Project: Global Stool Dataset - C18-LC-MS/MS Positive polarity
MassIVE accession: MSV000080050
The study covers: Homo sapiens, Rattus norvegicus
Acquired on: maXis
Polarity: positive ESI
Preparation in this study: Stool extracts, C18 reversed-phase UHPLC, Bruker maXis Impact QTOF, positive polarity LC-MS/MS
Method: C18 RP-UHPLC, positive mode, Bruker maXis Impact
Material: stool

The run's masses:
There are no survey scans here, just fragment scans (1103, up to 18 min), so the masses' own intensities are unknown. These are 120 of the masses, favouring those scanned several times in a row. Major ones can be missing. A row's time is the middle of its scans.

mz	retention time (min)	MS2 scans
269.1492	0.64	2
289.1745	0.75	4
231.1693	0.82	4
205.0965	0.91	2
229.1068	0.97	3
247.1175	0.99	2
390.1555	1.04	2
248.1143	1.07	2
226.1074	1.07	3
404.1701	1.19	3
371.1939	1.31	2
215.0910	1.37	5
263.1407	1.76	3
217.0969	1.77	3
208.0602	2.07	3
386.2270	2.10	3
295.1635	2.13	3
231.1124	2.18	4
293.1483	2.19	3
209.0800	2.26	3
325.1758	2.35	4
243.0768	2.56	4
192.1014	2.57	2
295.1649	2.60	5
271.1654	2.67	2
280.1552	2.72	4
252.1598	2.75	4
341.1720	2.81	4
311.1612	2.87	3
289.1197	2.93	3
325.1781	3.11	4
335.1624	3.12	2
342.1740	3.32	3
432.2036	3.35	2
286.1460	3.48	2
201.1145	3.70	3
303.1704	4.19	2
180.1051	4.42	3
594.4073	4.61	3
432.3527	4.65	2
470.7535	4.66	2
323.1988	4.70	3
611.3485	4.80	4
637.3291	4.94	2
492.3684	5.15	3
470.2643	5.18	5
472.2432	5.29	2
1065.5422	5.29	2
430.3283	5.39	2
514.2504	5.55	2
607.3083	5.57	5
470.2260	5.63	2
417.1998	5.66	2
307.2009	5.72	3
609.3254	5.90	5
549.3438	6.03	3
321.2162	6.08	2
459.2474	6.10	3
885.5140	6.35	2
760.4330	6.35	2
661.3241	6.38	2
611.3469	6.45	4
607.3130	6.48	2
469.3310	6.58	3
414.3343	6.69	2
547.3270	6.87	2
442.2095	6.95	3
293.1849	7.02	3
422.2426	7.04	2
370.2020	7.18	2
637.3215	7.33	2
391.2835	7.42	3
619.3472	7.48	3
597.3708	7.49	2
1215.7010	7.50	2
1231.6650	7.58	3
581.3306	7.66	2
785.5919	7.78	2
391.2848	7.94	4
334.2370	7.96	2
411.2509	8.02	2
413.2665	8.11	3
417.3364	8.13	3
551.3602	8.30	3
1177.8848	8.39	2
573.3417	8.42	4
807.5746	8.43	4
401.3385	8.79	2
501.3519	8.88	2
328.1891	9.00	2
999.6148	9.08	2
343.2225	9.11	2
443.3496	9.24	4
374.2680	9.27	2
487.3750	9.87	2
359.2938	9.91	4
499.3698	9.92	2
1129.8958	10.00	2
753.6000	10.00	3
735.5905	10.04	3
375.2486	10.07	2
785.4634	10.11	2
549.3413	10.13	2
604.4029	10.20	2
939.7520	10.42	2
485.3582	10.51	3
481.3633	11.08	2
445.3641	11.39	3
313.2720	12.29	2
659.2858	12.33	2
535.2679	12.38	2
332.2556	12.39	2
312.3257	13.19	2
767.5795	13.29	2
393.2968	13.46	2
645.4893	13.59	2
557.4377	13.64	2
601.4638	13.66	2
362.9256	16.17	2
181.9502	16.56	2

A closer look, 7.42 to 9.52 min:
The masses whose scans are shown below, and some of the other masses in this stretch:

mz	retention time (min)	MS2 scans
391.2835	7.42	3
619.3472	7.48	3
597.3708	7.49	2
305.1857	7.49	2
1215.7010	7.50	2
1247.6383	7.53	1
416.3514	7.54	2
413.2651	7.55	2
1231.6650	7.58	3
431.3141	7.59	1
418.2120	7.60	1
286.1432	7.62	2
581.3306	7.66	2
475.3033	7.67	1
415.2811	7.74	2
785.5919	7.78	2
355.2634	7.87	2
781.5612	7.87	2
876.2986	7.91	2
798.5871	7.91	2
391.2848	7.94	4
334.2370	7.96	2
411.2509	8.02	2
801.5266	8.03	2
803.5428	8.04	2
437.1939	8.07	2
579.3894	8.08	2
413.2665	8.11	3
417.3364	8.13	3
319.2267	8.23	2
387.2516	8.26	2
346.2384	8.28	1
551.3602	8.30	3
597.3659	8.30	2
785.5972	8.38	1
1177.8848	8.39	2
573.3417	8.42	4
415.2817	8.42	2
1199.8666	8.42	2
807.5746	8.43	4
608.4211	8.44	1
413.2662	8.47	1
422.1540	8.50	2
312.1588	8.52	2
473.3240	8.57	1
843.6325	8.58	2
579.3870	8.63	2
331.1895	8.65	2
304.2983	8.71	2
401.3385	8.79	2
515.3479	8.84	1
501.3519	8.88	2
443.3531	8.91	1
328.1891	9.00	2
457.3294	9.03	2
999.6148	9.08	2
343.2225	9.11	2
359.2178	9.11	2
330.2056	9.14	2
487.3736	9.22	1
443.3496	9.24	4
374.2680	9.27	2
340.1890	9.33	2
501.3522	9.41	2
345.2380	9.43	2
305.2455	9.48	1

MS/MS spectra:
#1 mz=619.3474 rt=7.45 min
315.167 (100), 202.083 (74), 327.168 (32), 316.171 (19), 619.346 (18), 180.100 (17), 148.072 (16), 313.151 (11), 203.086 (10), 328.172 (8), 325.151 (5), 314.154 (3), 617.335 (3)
[M+Na]+ of C33H48N4O6, probably Stercobilinogen, CCC1C(=O)NC(Cc2[nH]c(Cc3[nH]c(CC4NC(=O)C(C)C4CC)c(C)c3CCC(=O)O)c(CCC(=O)O)c2C)C1C. (p = 0.75).
Chance of each structure for C33H48N4O6 [M+Na]+: Stercobilinogen, CCC1C(=O)NC(Cc2[nH]c(Cc3[nH]c(CC4NC(=O)C(C)C4CC)c(C)c3CCC(=O)O)c(CCC(=O)O)c2C)C1C: 0.75; none of these: 0.25

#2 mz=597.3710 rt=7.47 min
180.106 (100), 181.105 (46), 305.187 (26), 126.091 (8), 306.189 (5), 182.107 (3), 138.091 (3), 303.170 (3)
The ion is C33H49N4O6+. A better scan would help confirm this.

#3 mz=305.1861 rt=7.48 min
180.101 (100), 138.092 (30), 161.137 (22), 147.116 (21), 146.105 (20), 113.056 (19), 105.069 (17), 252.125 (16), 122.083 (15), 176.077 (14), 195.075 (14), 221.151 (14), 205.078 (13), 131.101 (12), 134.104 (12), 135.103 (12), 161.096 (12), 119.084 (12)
Best ion formula, uncertain: C17H25N2O3+. A better scan would help confirm this. (p = 0.73).
Peak assignments: m/z 105.069 C8H9+; m/z 119.084 C9H11+; m/z 135.103 C6H15O3+; m/z 138.092 C8H12NO+; m/z 147.116 C11H15+; m/z 161.096 C11H13O+; m/z 195.075 C9H11N2O3+; m/z 221.151 C14H21O2+ (loss of C3H4N2O)

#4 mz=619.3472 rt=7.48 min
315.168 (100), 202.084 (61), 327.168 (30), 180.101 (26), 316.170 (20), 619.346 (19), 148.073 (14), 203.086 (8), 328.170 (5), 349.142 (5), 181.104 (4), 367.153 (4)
[M+Na]+ of C33H48N4O6, probably Stercobilinogen, CCC1C(=O)NC(Cc2[nH]c(Cc3[nH]c(CC4NC(=O)C(C)C4CC)c(C)c3CCC(=O)O)c(CCC(=O)O)c2C)C1C. (p = 0.72). Likely class: Tetrapyrroles and derivatives.
Chance of each structure for C33H48N4O6 [M+Na]+: Stercobilinogen, CCC1C(=O)NC(Cc2[nH]c(Cc3[nH]c(CC4NC(=O)C(C)C4CC)c(C)c3CCC(=O)O)c(CCC(=O)O)c2C)C1C: 0.72; none of these: 0.28

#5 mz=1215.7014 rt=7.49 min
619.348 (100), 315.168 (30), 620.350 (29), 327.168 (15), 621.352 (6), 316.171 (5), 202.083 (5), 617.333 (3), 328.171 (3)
Elutes with scan 1, and the two masses fit one molecule, C33H48N4O6, as [M+Na]+ there and [2M+Na]+ here. So this ion is probably C66H96N8NaO12+.

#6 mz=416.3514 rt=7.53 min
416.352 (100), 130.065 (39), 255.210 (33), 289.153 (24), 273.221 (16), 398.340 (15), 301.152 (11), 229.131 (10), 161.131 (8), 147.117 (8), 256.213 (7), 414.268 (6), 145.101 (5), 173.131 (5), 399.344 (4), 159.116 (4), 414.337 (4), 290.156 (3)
Tentatively Tomatidine, CC1CCC2(NC1)OC1CC3C4CCC5CC(O)CCC5(C)C4CCC3(C)C1C2C (C27H45NO2, [M+H]+). (p = 0.56). Likely class: Steroids and steroid derivatives.
Peak assignments: m/z 130.065 C9H8N+; m/z 145.101 C11H13+; m/z 147.117 C11H15+; m/z 159.116 C12H15+; m/z 161.131 C12H17+; m/z 173.131 C13H17+; m/z 255.210 C19H27+; m/z 273.221 C19H29O+; m/z 398.340 C27H44NO+ (loss of H2O); m/z 416.352 C27H46NO2+ precursor
Chance of each structure for C27H45NO2 [M+H]+: Tomatidine, CC1CCC2(NC1)OC1CC3C4CCC5CC(O)CCC5(C)C4CCC3(C)C1C2C: 0.56; Teinemine, CC1CCC(C(C)C2C(O)CC3C4CC=C5CC(O)CCC5(C)C4CCC32C)NC1: 0.04; C=C(CN)CCC1OC2CC3C4CCC5CC(O)CCC5(C)C4CCC3(C)C2C1C: 0.03; none of these: 0.37

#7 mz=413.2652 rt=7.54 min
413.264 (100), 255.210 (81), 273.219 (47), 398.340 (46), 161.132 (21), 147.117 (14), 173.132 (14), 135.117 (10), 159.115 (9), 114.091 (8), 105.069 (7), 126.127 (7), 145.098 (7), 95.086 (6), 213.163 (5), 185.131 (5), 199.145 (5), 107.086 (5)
[M+Na]+ of C24H38O4; probably CC(CCC(=O)O)C1CCC2C3CC(=O)C4CC(O)CCC4(C)C3CCC12C or a near isomer. (p = 0.77). Likely class: Steroids and steroid derivatives. A better scan would help confirm this.
Peak assignments: m/z 95.086 C7H11+; m/z 105.069 C8H9+; m/z 107.086 C8H11+; m/z 135.117 C10H15+; m/z 147.117 C11H15+; m/z 161.132 C12H17+; m/z 173.132 C13H17+; m/z 413.264 C24H38NaO4+ precursor

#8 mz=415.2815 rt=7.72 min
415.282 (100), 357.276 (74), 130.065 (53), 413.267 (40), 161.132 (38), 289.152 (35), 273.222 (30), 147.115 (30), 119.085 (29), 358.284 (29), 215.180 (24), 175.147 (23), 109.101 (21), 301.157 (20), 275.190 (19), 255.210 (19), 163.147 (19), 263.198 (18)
[M+Na]+ of C24H40O4; probably ChenoDeoxyCholic acid, CC(CCC(=O)O)C1CCC2C3C(O)CC4CC(O)CCC4(C)C3CCC12C or a near isomer. (p = 0.78).
Peak assignments: m/z 109.101 C8H13+; m/z 119.085 C9H11+; m/z 161.132 C12H17+; m/z 163.147 C12H19+; m/z 215.180 C16H23+; m/z 273.222 C19H29O+; m/z 415.282 C24H40NaO4+ precursor
Chance of each structure for C24H40O4 [M+Na]+: ChenoDeoxyCholic acid, CC(CCC(=O)O)C1CCC2C3C(O)CC4CC(O)CCC4(C)C3CCC12C: 0.10; Deoxycholic acid, CC(CCC(=O)O)C1CCC2C3CCC4CC(O)CCC4(C)C3CC(O)C12C: 0.03; none of these: 0.87

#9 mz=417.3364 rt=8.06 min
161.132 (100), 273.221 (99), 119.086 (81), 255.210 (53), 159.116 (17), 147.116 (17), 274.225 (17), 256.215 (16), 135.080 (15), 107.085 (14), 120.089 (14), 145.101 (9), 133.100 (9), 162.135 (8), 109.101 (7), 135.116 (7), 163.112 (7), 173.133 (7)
Formula C27H44O3, ion [M+H]+. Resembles Tigogenin (CC1CCC2(OC1)OC1CC3C4CCC5CC(O)CCC5(C)C4CCC3(C)C1C2C) but not peak for peak; possibly an isomer.
Peak assignments: m/z 107.085 C8H11+; m/z 109.101 C8H13+; m/z 119.086 C9H11+; m/z 133.100 C10H13+; m/z 135.116 C10H15+; m/z 145.101 C11H13+; m/z 147.116 C11H15+; m/z 159.116 C12H15+; m/z 161.132 C12H17+; m/z 173.133 C13H17+; m/z 255.210 C19H27+; m/z 273.221 C19H29O+

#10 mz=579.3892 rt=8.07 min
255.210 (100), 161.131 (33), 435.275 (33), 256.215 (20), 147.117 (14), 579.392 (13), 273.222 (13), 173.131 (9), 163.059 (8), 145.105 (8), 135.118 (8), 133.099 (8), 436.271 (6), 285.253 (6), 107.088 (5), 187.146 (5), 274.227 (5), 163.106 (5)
Timosaponin a1, CC1CCC2(OC1)OC1CC3C4CCC5CC(OC6OC(CO)C(O)C(O)C6O)CCC5(C)C4CCC3(C)C1C2C or a close isomer (C33H54O8, [M+H]+). (p = 0.93).
Peak assignments: m/z 133.099 C10H13+; m/z 147.117 C11H15+; m/z 161.131 C12H17+; m/z 163.059 C6H11O5+; m/z 173.131 C13H17+; m/z 187.146 C14H19+; m/z 255.210 C19H27+; m/z 273.222 C19H29O+; m/z 435.275 C25H39O6+; m/z 579.392 C33H55O8+ precursor
Chance of each structure for C33H54O8 [M+H]+: Timosaponin a1, CC1CCC2(OC1)OC1CC3C4CCC5CC(OC6OC(CO)C(O)C(O)C6O)CCC5(C)C4CCC3(C)C1C2C: 0.24; CC1CCC2(OC1)OC1CC3C4CCC5CC(OC(O)C(O)=C(O)C(O)CCO)CCC5(C)C4CCC3(C)C1C2C: 0.04; none of these: 0.72

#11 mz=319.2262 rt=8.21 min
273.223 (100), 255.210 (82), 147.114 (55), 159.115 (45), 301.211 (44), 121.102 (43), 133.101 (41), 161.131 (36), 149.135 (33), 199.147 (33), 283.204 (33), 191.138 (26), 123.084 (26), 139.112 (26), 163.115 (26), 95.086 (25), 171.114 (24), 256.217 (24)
The ion is C20H31O3+. (p = 1.00).
Peak assignments: m/z 95.086 C7H11+; m/z 121.102 C9H13+; m/z 133.101 C10H13+; m/z 139.112 C9H15O+; m/z 159.115 C12H15+; m/z 161.131 C12H17+; m/z 199.147 C15H19+; m/z 255.210 C19H27+ (loss of CH2O2 + H2O); m/z 273.223 C19H29O+ (loss of CH2O2); m/z 283.204 C20H27O+ (loss of 2 H2O)
Chance of each structure for C20H30O3 [M+H]+: Isosteviol, CC12CCC3C(CCC4C(C)(C(=O)O)CCCC34C)(CC1=O)C2: 0.10; none of these: 0.90

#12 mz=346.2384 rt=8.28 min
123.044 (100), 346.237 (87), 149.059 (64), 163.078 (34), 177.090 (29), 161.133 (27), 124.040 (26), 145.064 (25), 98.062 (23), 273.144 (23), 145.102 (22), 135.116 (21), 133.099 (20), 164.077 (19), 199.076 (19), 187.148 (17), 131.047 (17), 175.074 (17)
Best ion formula, uncertain: C21H32NO3+. (p = 0.55).
Peak assignments: m/z 123.044 C7H7O2+; m/z 124.040 C6H6NO2+; m/z 131.047 C9H7O+; m/z 133.099 C10H13+; m/z 135.116 C10H15+; m/z 145.064 C10H9O+; m/z 145.102 C11H13+; m/z 149.059 C9H9O2+; m/z 161.133 C12H17+; m/z 175.074 C11H11O2+; m/z 177.090 C11H13O2+; m/z 187.148 C14H19+; m/z 273.144 C17H21O3+ (loss of C4H11N); m/z 346.237 C21H32NO3+ precursor

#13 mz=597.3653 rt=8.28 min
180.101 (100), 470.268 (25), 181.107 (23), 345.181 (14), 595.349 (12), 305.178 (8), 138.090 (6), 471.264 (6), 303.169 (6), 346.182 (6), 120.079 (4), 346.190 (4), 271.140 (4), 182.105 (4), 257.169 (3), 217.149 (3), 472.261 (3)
[M+H]+ of C33H48N4O6; a weak lead is Stercobilinogen, CCC1C(=O)NC(Cc2[nH]c(Cc3[nH]c(CC4NC(=O)C(C)C4CC)c(C)c3CCC(=O)O)c(CCC(=O)O)c2C)C1C or something close to it. (p = 0.52). Likely class: Tetrapyrroles and derivatives.
Peak assignments: m/z 120.079 C8H10N+; m/z 138.090 C8H12NO+; m/z 303.169 C17H23N2O3+; m/z 346.190 C22H24N3O+; m/z 471.264 C30H35N2O3+
Chance of each structure for C33H48N4O6 [M+H]+: Stercobilinogen, CCC1C(=O)NC(Cc2[nH]c(Cc3[nH]c(CC4NC(=O)C(C)C4CC)c(C)c3CCC(=O)O)c(CCC(=O)O)c2C)C1C: 0.41; none of these: 0.59

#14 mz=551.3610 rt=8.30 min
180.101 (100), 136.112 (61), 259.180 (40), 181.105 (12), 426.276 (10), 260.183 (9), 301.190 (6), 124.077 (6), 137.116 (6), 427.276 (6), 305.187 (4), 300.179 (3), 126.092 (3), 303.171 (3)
Fragments with one fitting formula: 136.112 C9H14N+, 124.077 C7H10NO+.

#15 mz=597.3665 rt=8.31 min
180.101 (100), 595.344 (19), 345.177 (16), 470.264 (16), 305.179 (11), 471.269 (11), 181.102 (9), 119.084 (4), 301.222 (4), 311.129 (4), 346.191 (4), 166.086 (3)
[M+H]+ of C33H48N4O6; a weak lead is Stercobilinogen, CCC1C(=O)NC(Cc2[nH]c(Cc3[nH]c(CC4NC(=O)C(C)C4CC)c(C)c3CCC(=O)O)c(CCC(=O)O)c2C)C1C or something close to it. (p = 0.52). Likely class: Tetrapyrroles and derivatives.
Peak assignments: m/z 119.084 C9H11+; m/z 305.179 C12H25N4O5+; m/z 471.269 C28H39O6+
Chance of each structure for C33H48N4O6 [M+H]+: Stercobilinogen, CCC1C(=O)NC(Cc2[nH]c(Cc3[nH]c(CC4NC(=O)C(C)C4CC)c(C)c3CCC(=O)O)c(CCC(=O)O)c2C)C1C: 0.41; none of these: 0.59

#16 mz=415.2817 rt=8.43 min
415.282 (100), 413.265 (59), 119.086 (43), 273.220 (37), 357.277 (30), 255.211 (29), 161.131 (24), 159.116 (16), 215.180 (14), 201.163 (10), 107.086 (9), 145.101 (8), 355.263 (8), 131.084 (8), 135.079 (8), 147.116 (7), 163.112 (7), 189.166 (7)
Best ion formula, uncertain: C24H40NaO4+. (p = 0.84). Likely class: Steroids and steroid derivatives.
Peak assignments: m/z 107.086 C8H11+; m/z 119.086 C9H11+; m/z 135.079 C9H11O+; m/z 145.101 C11H13+; m/z 147.116 C11H15+; m/z 159.116 C12H15+; m/z 161.131 C12H17+; m/z 163.112 C11H15O+; m/z 215.180 C16H23+; m/z 255.211 C19H27+; m/z 415.282 C24H40NaO4+ precursor
Chance of each structure for C24H40O4 [M+Na]+: Deoxycholic acid, CC(CCC(=O)O)C1CCC2C3CCC4CC(O)CCC4(C)C3CC(O)C12C: 0.07; ChenoDeoxyCholic acid, CC(CCC(=O)O)C1CCC2C3C(O)CC4CC(O)CCC4(C)C3CCC12C: 0.04; none of these: 0.89

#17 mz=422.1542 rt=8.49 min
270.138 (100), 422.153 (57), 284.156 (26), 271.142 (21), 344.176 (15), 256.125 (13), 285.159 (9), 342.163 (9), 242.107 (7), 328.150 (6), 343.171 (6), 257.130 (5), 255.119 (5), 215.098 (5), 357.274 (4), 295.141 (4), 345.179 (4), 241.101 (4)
[M+H]+ of C20H24FN3O4S; a weak lead is CC(C)c1nc(N(C)S(C)(=O)=O)nc(-c2ccc(F)cc2)c1C=CC1OCCO1 or something close to it. (p = 0.52).
Peak assignments: m/z 242.107 C14H13FN3+; m/z 270.138 C16H17FN3+; m/z 344.176 C19H23FN3O2+ (loss of CH2O2S); m/z 422.153 C20H25FN3O4S+ precursor

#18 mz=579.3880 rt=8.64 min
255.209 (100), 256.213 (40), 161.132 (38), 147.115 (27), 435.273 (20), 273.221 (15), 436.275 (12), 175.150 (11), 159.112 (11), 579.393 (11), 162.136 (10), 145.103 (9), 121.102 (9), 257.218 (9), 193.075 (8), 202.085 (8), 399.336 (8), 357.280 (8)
[M+H]+ of C33H54O8; probably Timosaponin a1, CC1CCC2(OC1)OC1CC3C4CCC5CC(OC6OC(CO)C(O)C(O)C6O)CCC5(C)C4CCC3(C)C1C2C or a near isomer. (p = 0.89).
Peak assignments: m/z 121.102 C9H13+; m/z 147.115 C11H15+; m/z 161.132 C12H17+; m/z 255.209 C19H27+; m/z 273.221 C19H29O+; m/z 357.280 C24H37O2+; m/z 435.273 C25H39O6+; m/z 579.393 C33H55O8+ precursor
Chance of each structure for C33H54O8 [M+H]+: Timosaponin a1, CC1CCC2(OC1)OC1CC3C4CCC5CC(OC6OC(CO)C(O)C(O)C6O)CCC5(C)C4CCC3(C)C1C2C: 0.23; CC1CCC2(OC1)OC1CC3C4CCC5CC(OC(O)C(O)=C(O)C(O)CCO)CCC5(C)C4CCC3(C)C1C2C: 0.04; none of these: 0.73

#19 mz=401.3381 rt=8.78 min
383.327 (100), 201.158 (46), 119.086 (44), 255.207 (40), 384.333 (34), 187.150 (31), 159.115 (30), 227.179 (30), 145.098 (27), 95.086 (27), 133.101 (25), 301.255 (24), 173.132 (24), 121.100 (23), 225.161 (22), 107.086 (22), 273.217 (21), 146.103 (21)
The ion is C27H45O2+. (p = 0.91).
Peak assignments: m/z 95.086 C7H11+; m/z 107.086 C8H11+; m/z 119.086 C9H11+; m/z 121.100 C9H13+; m/z 133.101 C10H13+; m/z 159.115 C12H15+; m/z 173.132 C13H17+; m/z 227.179 C17H23+; m/z 255.207 C19H27+; m/z 273.217 C19H29O+; m/z 383.327 C27H43O+ (loss of H2O)

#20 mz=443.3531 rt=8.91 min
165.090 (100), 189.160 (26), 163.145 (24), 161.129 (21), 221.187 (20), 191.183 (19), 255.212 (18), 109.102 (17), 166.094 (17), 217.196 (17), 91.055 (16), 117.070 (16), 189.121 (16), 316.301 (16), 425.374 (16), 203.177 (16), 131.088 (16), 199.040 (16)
Best ion formula, uncertain: C29H47O3+. A better scan would help confirm this. (p = 0.76).
Peak assignments: m/z 91.055 C7H7+; m/z 109.102 C8H13+; m/z 117.070 C9H9+; m/z 163.145 C12H19+; m/z 165.090 C10H13O2+; m/z 203.177 C15H23+; m/z 217.196 C16H25+; m/z 221.187 C15H25O+; m/z 255.212 C19H27+
Chance of each structure for C29H48O4 [M+H-H2O]+: 13'-carboxy-alpha-tocopherol, Cc1c(C)c2c(c(C)c1O)CCC(C)(CCCC(C)CCCC(C)CCCC(C)C(=O)O)O2: 0.16; none of these: 0.84

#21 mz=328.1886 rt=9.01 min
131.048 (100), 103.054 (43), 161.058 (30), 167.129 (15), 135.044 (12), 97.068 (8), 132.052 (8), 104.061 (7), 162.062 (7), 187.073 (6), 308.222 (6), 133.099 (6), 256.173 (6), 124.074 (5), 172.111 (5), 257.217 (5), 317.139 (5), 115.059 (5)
The ion is C20H26NO3+. (p = 1.00).
Peak assignments: m/z 103.054 C8H7+; m/z 124.074 C7H10NO+; m/z 131.048 C9H7O+; m/z 133.099 C10H13+; m/z 135.044 C8H7O2+; m/z 161.058 C10H9O2+; m/z 172.111 C12H14N+; m/z 187.073 C12H11O2+

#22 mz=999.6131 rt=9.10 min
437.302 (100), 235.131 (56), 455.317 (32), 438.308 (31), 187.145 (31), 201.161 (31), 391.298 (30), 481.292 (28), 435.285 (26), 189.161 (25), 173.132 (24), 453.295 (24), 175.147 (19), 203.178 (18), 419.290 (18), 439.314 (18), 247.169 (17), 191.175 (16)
Not annotated.

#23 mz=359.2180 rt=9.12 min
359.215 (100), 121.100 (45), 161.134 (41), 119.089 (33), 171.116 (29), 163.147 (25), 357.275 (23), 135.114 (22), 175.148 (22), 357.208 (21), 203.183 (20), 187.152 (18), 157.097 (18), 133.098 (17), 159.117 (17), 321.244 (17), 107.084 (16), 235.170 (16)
Best ion formula, uncertain: C20H32NaO4+.

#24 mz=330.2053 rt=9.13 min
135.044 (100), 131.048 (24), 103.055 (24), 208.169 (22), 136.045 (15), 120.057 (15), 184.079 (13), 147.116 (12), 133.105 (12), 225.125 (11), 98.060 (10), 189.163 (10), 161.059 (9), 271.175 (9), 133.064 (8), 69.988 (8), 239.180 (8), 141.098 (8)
C20H28NO3+; most likely C20H27NO3 as [M+H]+. No structure assigned. (p = 0.72).
Peak assignments: m/z 98.060 C5H8NO+; m/z 103.055 C8H7+; m/z 131.048 C9H7O+; m/z 133.064 C9H9O+; m/z 135.044 C8H7O2+; m/z 147.116 C11H15+; m/z 161.059 C10H9O2+; m/z 189.163 C14H21+; m/z 208.169 C13H22NO+; m/z 225.125 C16H17O+; m/z 239.180 C18H23+ (loss of C2H5NO3)
Chance of each structure for C20H27NO3 [M+H]+: Retrofractamide C, CC(C)CNC(=O)C=CCCCCC=Cc1ccc2c(c1)OCO2: 0.34; Piperamide-C9:1, O=C(CCCCCCC=Cc1ccc2c(c1)OCO2)N1CCCC1: 0.23; none of these: 0.43

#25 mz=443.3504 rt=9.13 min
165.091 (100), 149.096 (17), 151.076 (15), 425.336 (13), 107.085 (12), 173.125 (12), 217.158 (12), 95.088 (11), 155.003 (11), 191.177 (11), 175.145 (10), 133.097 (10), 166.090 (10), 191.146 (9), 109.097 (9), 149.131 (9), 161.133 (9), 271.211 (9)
Best ion formula, uncertain: C29H47O3+. (p = 0.80).
Peak assignments: m/z 107.085 C8H11+; m/z 149.096 C10H13O+; m/z 149.131 C11H17+; m/z 151.076 C9H11O2+; m/z 161.133 C12H17+; m/z 165.091 C10H13O2+; m/z 175.145 C13H19+; m/z 191.177 C14H23+; m/z 217.158 C15H21O+; m/z 425.336 C29H45O2+ (loss of H2O)
Chance of each structure for C29H46O3 [M+H]+: CC(C)=CCCC(C)=CCCC(C)=CCCC(C)(O)CCc1c(C)c(O)c(C)c(C)c1O: 0.21; CCC(C)=CCCC(C)=CCCC(C)=CCC(C)(O)CCc1c(C)c(O)c(C)c(C)c1O: 0.07; CC(C)=CCCC(C)=CCCC(C)=CCCC(C)(O)CCc1c(C)c(C)c(O)c(O)c1C: 0.05; none of these: 0.67

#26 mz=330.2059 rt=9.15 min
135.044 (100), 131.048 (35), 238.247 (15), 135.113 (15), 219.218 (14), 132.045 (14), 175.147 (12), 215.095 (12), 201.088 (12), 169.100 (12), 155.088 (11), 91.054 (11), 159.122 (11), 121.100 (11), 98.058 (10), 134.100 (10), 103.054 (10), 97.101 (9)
Best ion formula, uncertain: C20H28NO3+. (p = 0.55).
Peak assignments: m/z 91.054 C7H7+; m/z 97.101 C7H13+; m/z 98.058 C5H8NO+; m/z 103.054 C8H7+; m/z 121.100 C9H13+; m/z 131.048 C9H7O+; m/z 132.045 C8H6NO+; m/z 135.044 C8H7O2+; m/z 169.100 C13H13+; m/z 175.147 C13H19+; m/z 201.088 C13H13O2+
Chance of each structure for C20H27NO3 [M+H]+: Piperamide-C9:1, O=C(CCCCCCC=Cc1ccc2c(c1)OCO2)N1CCCC1: 0.21; Retrofractamide C, CC(C)CNC(=O)C=CCCCCC=Cc1ccc2c(c1)OCO2: 0.06; none of these: 0.73

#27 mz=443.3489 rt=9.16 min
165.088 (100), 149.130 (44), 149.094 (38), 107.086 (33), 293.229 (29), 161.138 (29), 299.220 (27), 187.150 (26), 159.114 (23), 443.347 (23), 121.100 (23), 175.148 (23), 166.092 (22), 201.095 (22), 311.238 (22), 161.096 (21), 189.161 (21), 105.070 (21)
Best ion formula, uncertain: C29H47O3+. A better scan would help confirm this. Much of the strong signal is not assigned to this ion.

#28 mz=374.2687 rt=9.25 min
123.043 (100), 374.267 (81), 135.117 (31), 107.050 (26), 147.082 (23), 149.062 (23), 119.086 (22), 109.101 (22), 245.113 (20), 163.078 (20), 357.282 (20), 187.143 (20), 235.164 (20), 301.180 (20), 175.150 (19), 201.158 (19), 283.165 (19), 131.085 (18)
Best ion formula, uncertain: C23H36NO3+. (p = 0.76).
Peak assignments: m/z 107.050 C7H7O+; m/z 109.101 C8H13+; m/z 119.086 C9H11+; m/z 123.043 C7H7O2+; m/z 131.085 C10H11+; m/z 135.117 C10H15+; m/z 301.180 C19H25O3+ (loss of C4H11N); m/z 374.267 C23H36NO3+ precursor

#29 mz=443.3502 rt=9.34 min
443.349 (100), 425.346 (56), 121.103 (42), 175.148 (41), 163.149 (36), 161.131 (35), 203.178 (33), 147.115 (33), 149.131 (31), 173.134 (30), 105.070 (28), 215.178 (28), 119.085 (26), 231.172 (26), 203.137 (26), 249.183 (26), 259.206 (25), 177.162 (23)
Best ion formula, uncertain: C29H47O3+. (p = 0.86).
Peak assignments: m/z 105.070 C8H9+; m/z 119.085 C9H11+; m/z 147.115 C11H15+; m/z 149.131 C11H17+; m/z 161.131 C12H17+; m/z 163.149 C12H19+; m/z 173.134 C13H17+; m/z 175.148 C13H19+; m/z 177.162 C13H21+; m/z 203.178 C15H23+; m/z 215.178 C16H23+; m/z 231.172 C16H23O+; m/z 249.183 C16H25O2+; m/z 259.206 C18H27O+; m/z 443.349 C29H47O3+ precursor

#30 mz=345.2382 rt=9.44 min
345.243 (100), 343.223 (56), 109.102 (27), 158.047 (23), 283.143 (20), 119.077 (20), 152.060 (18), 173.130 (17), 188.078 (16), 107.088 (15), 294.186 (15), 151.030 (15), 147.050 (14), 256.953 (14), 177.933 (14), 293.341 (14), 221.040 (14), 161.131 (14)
Best ion formula, uncertain: C22H33O3+. A better scan would help confirm this. Much of the strong signal is not assigned to this ion.

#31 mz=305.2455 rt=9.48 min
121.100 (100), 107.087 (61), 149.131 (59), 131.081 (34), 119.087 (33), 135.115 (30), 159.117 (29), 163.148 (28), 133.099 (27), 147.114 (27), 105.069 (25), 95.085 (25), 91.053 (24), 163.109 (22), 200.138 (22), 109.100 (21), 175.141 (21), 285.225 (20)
The ion is C20H33O2+. (p = 0.98).
Peak assignments: m/z 91.053 C7H7+; m/z 95.085 C7H11+; m/z 105.069 C8H9+; m/z 109.100 C8H13+; m/z 119.087 C9H11+; m/z 121.100 C9H13+; m/z 133.099 C10H13+; m/z 135.115 C10H15+; m/z 147.114 C11H15+; m/z 149.131 C11H17+; m/z 159.117 C12H15+; m/z 163.109 C11H15O+; m/z 163.148 C12H19+

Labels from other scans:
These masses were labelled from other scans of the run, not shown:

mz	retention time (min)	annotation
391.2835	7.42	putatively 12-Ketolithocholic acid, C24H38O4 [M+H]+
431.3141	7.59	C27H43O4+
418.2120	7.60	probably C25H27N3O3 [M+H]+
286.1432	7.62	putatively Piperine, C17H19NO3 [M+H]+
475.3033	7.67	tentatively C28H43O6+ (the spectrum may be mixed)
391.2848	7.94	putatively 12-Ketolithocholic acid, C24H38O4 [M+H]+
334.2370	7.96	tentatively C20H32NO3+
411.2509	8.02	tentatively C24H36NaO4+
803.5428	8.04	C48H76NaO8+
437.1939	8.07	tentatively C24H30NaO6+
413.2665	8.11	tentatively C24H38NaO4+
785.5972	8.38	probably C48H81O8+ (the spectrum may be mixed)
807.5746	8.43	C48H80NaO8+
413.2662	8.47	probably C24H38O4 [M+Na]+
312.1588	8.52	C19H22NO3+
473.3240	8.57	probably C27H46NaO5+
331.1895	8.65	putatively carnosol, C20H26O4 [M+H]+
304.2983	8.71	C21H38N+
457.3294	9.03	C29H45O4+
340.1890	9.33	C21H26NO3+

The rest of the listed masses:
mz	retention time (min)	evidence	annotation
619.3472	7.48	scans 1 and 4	likely Stercobilinogen, C33H48N4O6 [M+Na]+
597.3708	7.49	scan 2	probably C33H49N4O6+
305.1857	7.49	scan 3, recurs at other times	tentatively C17H25N2O3+ (perhaps background, or a peak's tail)
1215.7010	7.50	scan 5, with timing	probably [2M+Na]+ of the molecule that gives 619.3472 (likely Stercobilinogen)
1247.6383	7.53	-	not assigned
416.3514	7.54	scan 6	tentatively Tomatidine, C27H45NO2 [M+H]+
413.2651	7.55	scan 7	likely CC(CCC(=O)O)C1CCC2C3CC(=O)C4CC(O)CCC4(C)C3CCC12C or an isomer, C24H38O4 [M+Na]+
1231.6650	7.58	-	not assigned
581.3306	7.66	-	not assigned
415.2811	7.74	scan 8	likely ChenoDeoxyCholic acid or an isomer, C24H40O4 [M+Na]+
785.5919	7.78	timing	probably [2M+H]+ of the molecule that gives 415.2811 (likely ChenoDeoxyCholic acid or an isomer)
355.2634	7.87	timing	probably [M+H-2H2O]+ of the molecule that gives 391.2848 (putatively 12-Ketolithocholic acid)
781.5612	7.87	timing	probably [2M+H]+ of the molecule that gives 391.2848 (putatively 12-Ketolithocholic acid)
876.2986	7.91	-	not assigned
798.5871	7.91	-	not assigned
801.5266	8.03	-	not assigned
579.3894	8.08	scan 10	Timosaponin a1 or an isomer, C33H54O8 [M+H]+
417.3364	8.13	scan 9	tentatively Tigogenin or an isomer, C27H44O3 [M+H]+
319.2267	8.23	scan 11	C20H31O3+
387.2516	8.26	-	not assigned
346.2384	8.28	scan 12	tentatively C21H32NO3+
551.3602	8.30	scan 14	not assigned
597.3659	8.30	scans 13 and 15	tentatively Stercobilinogen or an isomer, C33H48N4O6 [M+H]+
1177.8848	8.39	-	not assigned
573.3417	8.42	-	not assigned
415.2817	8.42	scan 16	tentatively C24H40NaO4+
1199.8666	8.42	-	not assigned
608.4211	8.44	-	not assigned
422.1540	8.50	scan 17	tentatively CC(C)c1nc(N(C)S(C)(=O)=O)nc(-c2ccc(F)cc2)c1C=CC1OCCO1 or an isomer, C20H24FN3O4S [M+H]+
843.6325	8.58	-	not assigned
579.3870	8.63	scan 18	likely Timosaponin a1 or an isomer, C33H54O8 [M+H]+
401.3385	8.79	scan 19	C27H45O2+
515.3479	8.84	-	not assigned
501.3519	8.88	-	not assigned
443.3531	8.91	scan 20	tentatively C29H47O3+
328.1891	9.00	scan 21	C20H26NO3+
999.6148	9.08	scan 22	not assigned
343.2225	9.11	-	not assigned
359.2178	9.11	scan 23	tentatively C20H32NaO4+
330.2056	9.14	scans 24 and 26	probably C20H27NO3 [M+H]+
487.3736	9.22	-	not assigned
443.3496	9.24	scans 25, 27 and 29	tentatively C29H47O3+
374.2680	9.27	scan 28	tentatively C23H36NO3+
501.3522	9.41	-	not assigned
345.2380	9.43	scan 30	tentatively C22H33O3+ (the spectrum may be mixed)
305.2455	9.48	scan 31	C20H33O2+

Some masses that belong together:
- At 7.48 min, 2 masses probably come from one molecule, likely Stercobilinogen (C33H48N4O6): 619.3472 [M+Na]+ and 1215.7010 [2M+Na]+.
- At 7.74 min, 2 masses probably come from one molecule, likely ChenoDeoxyCholic acid or an isomer (C24H40O4): 415.2811 [M+Na]+ and 785.5919 [2M+H]+.
- At 7.94 min, 3 masses probably come from one molecule, putatively 12-Ketolithocholic acid (C24H38O4): 391.2848 [M+H]+, 355.2634 [M+H-2H2O]+ and 781.5612 [2M+H]+.